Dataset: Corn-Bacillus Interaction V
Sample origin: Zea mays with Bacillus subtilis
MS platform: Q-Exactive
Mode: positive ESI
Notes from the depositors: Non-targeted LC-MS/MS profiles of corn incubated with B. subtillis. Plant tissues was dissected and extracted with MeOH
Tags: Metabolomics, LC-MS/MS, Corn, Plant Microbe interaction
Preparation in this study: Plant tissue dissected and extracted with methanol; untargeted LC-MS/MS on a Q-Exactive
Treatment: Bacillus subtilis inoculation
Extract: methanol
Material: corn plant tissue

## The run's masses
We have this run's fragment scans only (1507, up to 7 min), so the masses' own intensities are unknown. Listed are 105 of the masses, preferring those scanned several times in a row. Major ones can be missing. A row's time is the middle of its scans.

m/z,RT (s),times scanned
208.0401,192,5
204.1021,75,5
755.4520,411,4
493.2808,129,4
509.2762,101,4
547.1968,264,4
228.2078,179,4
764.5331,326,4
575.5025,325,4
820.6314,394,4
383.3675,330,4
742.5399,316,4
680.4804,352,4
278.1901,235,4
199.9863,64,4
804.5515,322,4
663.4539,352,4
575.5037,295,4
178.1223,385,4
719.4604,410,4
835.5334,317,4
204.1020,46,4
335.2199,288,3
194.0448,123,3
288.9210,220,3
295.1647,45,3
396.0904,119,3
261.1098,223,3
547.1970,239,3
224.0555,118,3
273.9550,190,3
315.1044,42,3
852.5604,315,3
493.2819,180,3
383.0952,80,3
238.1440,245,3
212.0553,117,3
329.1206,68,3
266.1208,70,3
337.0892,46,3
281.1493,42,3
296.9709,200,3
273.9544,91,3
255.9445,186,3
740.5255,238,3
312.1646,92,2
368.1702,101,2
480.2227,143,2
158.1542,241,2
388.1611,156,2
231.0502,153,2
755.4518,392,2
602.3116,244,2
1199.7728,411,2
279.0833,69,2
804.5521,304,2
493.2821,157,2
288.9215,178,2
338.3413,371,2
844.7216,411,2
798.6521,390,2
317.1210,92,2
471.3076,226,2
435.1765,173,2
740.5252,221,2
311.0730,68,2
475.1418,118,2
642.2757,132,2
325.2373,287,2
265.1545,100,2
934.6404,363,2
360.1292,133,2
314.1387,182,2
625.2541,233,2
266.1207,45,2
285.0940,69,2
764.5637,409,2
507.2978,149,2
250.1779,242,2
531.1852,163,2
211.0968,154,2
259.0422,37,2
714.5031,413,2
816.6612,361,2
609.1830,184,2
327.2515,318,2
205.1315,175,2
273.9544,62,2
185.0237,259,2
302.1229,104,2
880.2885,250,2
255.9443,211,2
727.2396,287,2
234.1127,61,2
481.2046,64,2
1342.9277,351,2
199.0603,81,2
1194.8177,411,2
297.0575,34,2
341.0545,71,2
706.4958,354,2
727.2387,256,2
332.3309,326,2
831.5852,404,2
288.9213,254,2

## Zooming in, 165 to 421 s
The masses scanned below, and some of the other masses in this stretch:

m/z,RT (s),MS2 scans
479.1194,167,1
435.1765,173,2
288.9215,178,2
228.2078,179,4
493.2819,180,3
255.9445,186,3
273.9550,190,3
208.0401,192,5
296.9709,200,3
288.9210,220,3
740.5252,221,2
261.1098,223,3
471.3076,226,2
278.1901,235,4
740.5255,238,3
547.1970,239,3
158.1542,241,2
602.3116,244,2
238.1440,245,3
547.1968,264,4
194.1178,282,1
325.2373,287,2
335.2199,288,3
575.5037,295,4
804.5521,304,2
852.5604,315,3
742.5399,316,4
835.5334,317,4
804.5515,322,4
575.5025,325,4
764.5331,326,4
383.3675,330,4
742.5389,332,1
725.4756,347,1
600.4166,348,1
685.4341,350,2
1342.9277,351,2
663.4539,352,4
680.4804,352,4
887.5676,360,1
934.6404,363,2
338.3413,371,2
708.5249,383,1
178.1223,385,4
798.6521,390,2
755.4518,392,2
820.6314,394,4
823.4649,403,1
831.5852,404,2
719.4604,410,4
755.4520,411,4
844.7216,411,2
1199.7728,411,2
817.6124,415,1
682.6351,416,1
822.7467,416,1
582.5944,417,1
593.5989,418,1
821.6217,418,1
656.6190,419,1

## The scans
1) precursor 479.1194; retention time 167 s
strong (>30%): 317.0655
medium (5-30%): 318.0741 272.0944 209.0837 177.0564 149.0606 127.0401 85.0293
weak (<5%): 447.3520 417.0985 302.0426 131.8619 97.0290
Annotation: Ion formula C22H23O12+; adduct and structure open. (p = 1.00). Class: Flavonoids.
Peaks:
- 85.0293 = C4H5O2+
- 97.0290 = C5H5O2+
- 149.0606 = C9H9O2+
- 317.0655 = C16H13O7+ loss of C6H10O5
- 318.0741 = C16H14O7+•

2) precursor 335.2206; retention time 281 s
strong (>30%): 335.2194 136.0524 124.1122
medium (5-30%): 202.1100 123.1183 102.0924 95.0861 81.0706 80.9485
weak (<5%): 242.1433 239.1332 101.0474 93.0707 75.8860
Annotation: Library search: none. No confident formula. By mass alone: 124.1122 C8H14N+, 95.0861 C7H11+, 81.0706 C6H9+.

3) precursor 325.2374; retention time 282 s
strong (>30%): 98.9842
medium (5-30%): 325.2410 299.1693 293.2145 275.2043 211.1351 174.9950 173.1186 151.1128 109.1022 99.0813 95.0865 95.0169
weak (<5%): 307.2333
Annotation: Ion formula C19H33O4+; adduct and structure open. A better scan would help confirm this. Some main peaks are unassigned, so the spectrum may be mixed.

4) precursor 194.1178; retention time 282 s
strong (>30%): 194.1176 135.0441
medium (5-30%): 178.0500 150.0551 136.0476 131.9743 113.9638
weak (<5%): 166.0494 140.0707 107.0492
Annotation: Ion C11H16NO2+, likely [M+H]+ of C11H15NO2; structure open. (p = 0.74).
Peaks:
- 107.0492 = C7H7O+ loss of C4H9NO
- 135.0441 = C8H7O2+ loss of C3H9N
- 150.0551 = C8H8NO2+ loss of C3H8
- 194.1176 = C11H16NO2+ precursor

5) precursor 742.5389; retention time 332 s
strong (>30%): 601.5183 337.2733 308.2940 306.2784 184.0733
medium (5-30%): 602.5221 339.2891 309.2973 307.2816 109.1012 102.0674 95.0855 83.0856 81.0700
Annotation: Ion formula C41H77NO8P+; adduct and structure open. (p = 0.97). Class: Glycerophospholipids.
Peaks:
- 81.0700 = C6H9+
- 83.0856 = C6H11+
- 95.0855 = C7H11+
- 109.1012 = C8H13+
- 184.0733 = C5H15NO4P+
- 306.2784 = C20H36NO+
- 308.2940 = C20H38NO+
- 337.2733 = C21H37O3+
- 339.2891 = C21H39O3+
- 601.5183 = C39H69O4+ loss of C2H8NO4P

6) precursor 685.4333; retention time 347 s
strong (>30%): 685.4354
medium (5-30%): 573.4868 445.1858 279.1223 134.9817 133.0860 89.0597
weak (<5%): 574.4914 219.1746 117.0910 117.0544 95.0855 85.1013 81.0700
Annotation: Best ion formula, uncertain: C42H63NaO4P+. Another ion of the same compound would help confirm this.

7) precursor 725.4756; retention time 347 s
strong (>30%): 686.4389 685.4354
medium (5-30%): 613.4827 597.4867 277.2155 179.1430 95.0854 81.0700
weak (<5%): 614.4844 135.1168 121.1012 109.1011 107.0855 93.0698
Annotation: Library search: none. No confident formula. By mass alone: 95.0854 C7H11+, 81.0700 C6H9+.

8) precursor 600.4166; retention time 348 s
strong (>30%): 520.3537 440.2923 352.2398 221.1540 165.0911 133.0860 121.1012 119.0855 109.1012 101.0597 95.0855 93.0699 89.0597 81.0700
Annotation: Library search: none. No confident formula. By mass alone: 133.0860 C6H13O3+, 121.1012 C9H13+, 119.0855 C9H11+, 109.1012 C8H13+, 101.0597 C5H9O2+, 95.0855 C7H11+, 93.0699 C7H9+, 89.0597 C4H9O2+, 81.0700 C6H9+. Commonly read as 133.0860 (polyethylene glycol unit), 89.0597 (polyethylene glycol unit), though other structures fit.

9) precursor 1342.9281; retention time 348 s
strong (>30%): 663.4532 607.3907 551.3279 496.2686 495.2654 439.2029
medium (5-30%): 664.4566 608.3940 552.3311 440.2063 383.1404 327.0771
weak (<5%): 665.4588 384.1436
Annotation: Best ion formula, uncertain: C84H130NO8P2+. Another ion of the same compound would help confirm this.

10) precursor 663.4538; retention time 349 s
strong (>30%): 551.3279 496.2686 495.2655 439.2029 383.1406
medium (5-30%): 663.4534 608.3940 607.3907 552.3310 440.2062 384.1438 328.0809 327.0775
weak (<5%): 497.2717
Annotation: Putatively Tris(2,4-di-tert-butylphenyl)phosphate (C42H63O4P, [M+H]+): CC(C)(C)c1ccc(OP(=O)(Oc2ccc(C(C)(C)C)cc2C(C)(C)C)Oc2ccc(C(C)(C)C)cc2C(C)(C)C)c(C(C)(C)C)c1. (Organic phosphoric acids and derivatives).
Peaks:
- 327.0775 = C18H16O4P+
- 383.1406 = C22H24O4P+
- 439.2029 = C26H32O4P+
- 495.2655 = C30H40O4P+ loss of C12H24
- 551.3279 = C34H48O4P+ loss of C8H16
- 607.3907 = C38H56O4P+ loss of C4H8
- 663.4534 = C42H64O4P+ precursor

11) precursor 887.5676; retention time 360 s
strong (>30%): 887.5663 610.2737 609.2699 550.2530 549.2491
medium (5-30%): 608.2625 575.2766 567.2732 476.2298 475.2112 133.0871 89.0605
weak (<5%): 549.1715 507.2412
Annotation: Ion C55H75N4O6+, likely [M+H]+ of C55H74N4O6; structure open. (p = 0.92). Class: Tetrapyrroles and derivatives.
Peaks:
- 549.2491 = C33H33N4O4+
- 567.2732 = C36H39O6+
- 575.2766 = C38H39O5+
- 608.2625 = C35H36N4O6+•
- 609.2699 = C35H37N4O6+
- 887.5663 = C55H75N4O6+ precursor
Candidates for C55H74N4O6 [M+H]+, with the chance of each:
- 19% Bacteriochlorophyll B, CC=C1c2cc3[nH]c4c(c3C)C(=O)C(C(=O)OC)c4c3nc(cc4[nH]c(cc(n2)C1C)c(C(C)=O)c4C)C(C)C3CCC(=O)OCC=C(C)CCCC(C)CCCC(C)CCCC(C)C
- 6% C=Cc1c2[nH]c(c1C)C=C1NC(=C3c4[nH]c(c(C)c4C(=O)C3C(=O)OC)C=c3[nH]c(c(C=O)c3CC)=C2)C(CCC(=O)OCC=C(C)CCCC(C)CCCC(C)CCCC(C)C)C1C
- 4% C=CC1=C(C)C2=NC1=CC1=NC(=CC3=C(C)C4=C(O)C(C(=O)OC)C(=C5NC(=C2)C(C)C5CCC(=O)OCC=C(C)CCCC(C)CCCC(C)CCCC(C)C)C4=N3)C(CC)=C1OC
- 71% other

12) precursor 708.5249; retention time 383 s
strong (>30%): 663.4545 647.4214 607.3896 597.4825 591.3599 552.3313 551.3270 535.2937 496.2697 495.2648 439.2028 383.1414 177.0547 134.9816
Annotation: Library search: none. No confident formula.

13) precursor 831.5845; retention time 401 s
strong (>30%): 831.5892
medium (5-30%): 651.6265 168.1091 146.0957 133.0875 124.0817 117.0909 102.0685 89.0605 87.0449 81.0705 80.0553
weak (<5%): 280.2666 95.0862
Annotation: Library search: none. No confident formula. By mass alone: 146.0957 C10H12N+, 117.0909 C6H13O2+, 95.0862 C7H11+, 81.0705 C6H9+.

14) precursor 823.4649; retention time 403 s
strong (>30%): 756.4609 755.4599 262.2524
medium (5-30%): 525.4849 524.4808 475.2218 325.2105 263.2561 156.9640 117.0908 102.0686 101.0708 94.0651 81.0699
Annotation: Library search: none. No confident formula. By mass alone: 117.0908 C6H13O2+, 101.0708 C4H9N2O+, 94.0651 C6H8N+, 81.0699 C6H9+.

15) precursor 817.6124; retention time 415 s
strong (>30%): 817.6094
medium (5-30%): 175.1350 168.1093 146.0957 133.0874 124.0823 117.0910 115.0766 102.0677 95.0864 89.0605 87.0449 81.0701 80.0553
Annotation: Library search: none. No confident formula. By mass alone: 117.0910 C6H13O2+, 81.0701 C6H9+.

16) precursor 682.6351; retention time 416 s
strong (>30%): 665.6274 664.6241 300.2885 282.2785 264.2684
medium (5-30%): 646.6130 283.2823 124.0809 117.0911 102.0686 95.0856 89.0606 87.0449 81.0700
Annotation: [M+H]+ of Cer 42:1;O4, C42H83NO5. (p = 0.94).
Peaks:
- 81.0700 = C6H9+
- 87.0449 = C4H7O2+
- 95.0856 = C7H11+
- 117.0911 = C6H13O2+
- 264.2684 = C18H34N+
- 282.2785 = C18H36NO+
- 300.2885 = C18H38NO2+
- 646.6130 = C42H80NO3+ loss of 2 H2O
- 664.6241 = C42H82NO4+ loss of H2O

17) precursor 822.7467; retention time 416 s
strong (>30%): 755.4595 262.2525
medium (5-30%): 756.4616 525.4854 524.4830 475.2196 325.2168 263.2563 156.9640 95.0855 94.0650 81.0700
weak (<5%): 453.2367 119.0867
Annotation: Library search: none. No confident formula. By mass alone: 95.0855 C7H11+, 94.0650 C6H8N+, 81.0700 C6H9+.

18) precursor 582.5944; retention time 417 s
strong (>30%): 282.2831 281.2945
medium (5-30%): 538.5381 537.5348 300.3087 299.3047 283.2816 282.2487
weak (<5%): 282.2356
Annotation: Best ion formula, uncertain: C36H76N3O2+. Some main peaks are unassigned, so the spectrum may be mixed.

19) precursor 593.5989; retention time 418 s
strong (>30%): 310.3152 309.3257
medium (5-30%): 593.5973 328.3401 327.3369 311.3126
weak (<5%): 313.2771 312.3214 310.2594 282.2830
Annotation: Best ion formula, uncertain: C38H77N2O2+. The call may need more than this one scan. Some main peaks are unassigned, so the spectrum may be mixed.

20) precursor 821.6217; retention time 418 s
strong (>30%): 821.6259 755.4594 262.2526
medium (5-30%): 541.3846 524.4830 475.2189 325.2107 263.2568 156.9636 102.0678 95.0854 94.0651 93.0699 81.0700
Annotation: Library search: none. No confident formula. By mass alone: 95.0854 C7H11+, 94.0651 C6H8N+, 93.0699 C7H9+, 81.0700 C6H9+.

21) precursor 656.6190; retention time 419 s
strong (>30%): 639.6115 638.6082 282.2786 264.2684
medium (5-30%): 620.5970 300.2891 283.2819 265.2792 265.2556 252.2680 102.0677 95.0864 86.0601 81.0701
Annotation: Ion C40H82NO5+, likely [M+H]+ of C40H81NO5; structure open. (p = 0.96). Class: Sphingolipids.
Peaks:
- 81.0701 = C6H9+
- 86.0601 = C4H8NO+
- 95.0864 = C7H11+
- 252.2680 = C17H34N+
- 264.2684 = C18H34N+
- 282.2786 = C18H36NO+
- 300.2891 = C18H38NO2+
- 620.5970 = C40H78NO3+ loss of 2 H2O
- 638.6082 = C40H80NO4+ loss of H2O

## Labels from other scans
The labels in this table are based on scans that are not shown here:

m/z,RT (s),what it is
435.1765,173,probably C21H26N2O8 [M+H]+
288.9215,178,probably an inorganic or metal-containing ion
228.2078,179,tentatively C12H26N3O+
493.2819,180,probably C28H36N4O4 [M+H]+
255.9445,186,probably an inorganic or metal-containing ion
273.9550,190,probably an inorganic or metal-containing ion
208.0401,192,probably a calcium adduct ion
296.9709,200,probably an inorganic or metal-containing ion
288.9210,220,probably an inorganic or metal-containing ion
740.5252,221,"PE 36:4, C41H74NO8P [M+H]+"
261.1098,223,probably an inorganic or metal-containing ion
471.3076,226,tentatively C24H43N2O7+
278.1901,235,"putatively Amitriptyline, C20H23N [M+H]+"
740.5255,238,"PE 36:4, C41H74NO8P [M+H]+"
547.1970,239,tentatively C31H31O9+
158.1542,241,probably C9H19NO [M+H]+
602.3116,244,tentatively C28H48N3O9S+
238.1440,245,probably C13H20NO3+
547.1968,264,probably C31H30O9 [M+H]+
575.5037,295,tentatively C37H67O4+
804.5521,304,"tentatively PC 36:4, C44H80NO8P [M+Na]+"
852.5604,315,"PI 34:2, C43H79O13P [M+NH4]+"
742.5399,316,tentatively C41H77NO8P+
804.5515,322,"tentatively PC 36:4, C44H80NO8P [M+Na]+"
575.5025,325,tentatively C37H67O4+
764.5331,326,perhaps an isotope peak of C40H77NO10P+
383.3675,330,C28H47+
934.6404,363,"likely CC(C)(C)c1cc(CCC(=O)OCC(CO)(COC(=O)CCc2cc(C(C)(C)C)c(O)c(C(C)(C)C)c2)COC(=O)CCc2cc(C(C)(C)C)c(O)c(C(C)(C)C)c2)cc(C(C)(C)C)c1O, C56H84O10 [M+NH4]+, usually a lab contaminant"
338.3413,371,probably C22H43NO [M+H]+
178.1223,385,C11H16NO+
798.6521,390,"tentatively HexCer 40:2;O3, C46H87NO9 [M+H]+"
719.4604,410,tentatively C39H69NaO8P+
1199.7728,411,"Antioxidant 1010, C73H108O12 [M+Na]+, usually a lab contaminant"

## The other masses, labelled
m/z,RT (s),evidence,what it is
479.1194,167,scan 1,C22H23O12+
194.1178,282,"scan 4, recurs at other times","probably C11H15NO2 [M+H]+ (perhaps background, or a peak's tail)"
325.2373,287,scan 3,probably C19H33O4+ (the spectrum may be mixed)
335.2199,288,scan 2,unlabelled
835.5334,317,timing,probably [M+H]+ of the molecule that gives 852.5604 (PI 34:2)
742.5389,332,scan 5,C41H77NO8P+
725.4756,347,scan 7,unlabelled
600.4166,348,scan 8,unlabelled
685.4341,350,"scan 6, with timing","probably [M+Na]+ of the molecule that gives 663.4539 (putatively Tris(2,4-di-tert-butylphenyl)phosphate), usually a lab contaminant"
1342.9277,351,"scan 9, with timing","probably [2M+NH4]+ of the molecule that gives 663.4539 (putatively Tris(2,4-di-tert-butylphenyl)phosphate), usually a lab contaminant"
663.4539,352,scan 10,"putatively Tris(2,4-di-tert-butylphenyl)phosphate, C42H63O4P [M+H]+, usually a lab contaminant"
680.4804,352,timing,"probably [M+NH4]+ of the molecule that gives 663.4539 (putatively Tris(2,4-di-tert-butylphenyl)phosphate), usually a lab contaminant"
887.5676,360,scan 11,probably C55H74N4O6 [M+H]+
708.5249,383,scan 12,unlabelled
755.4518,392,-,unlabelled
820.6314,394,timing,probably [M+Na]+ of the molecule that gives 798.6521 (tentatively HexCer 40:2;O3)
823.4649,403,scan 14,unlabelled
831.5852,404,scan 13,unlabelled
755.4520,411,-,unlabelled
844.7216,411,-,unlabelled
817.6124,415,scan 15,unlabelled
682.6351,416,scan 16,"Cer 42:1;O4, C42H83NO5 [M+H]+"
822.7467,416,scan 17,unlabelled
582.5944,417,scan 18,tentatively C36H76N3O2+ (the spectrum may be mixed)
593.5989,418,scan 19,tentatively C38H77N2O2+ (the spectrum may be mixed)
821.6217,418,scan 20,unlabelled
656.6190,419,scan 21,probably C40H81NO5 [M+H]+

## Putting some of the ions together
- At 315 s, 2 masses probably come from one molecule, PI 34:2 (C43H79O13P): 852.5604 [M+NH4]+ and 835.5334 [M+H]+.
- At 352 s, 4 masses probably come from one molecule, putatively Tris(2,4-di-tert-butylphenyl)phosphate (C42H63O4P), usually a lab contaminant: 663.4539 [M+H]+, 685.4341 [M+Na]+, 680.4804 [M+NH4]+ and 1342.9277 [2M+NH4]+.
- At 390 s, 2 masses probably come from one molecule, tentatively HexCer 40:2;O3 (C46H87NO9): 798.6521 [M+H]+ and 820.6314 [M+Na]+.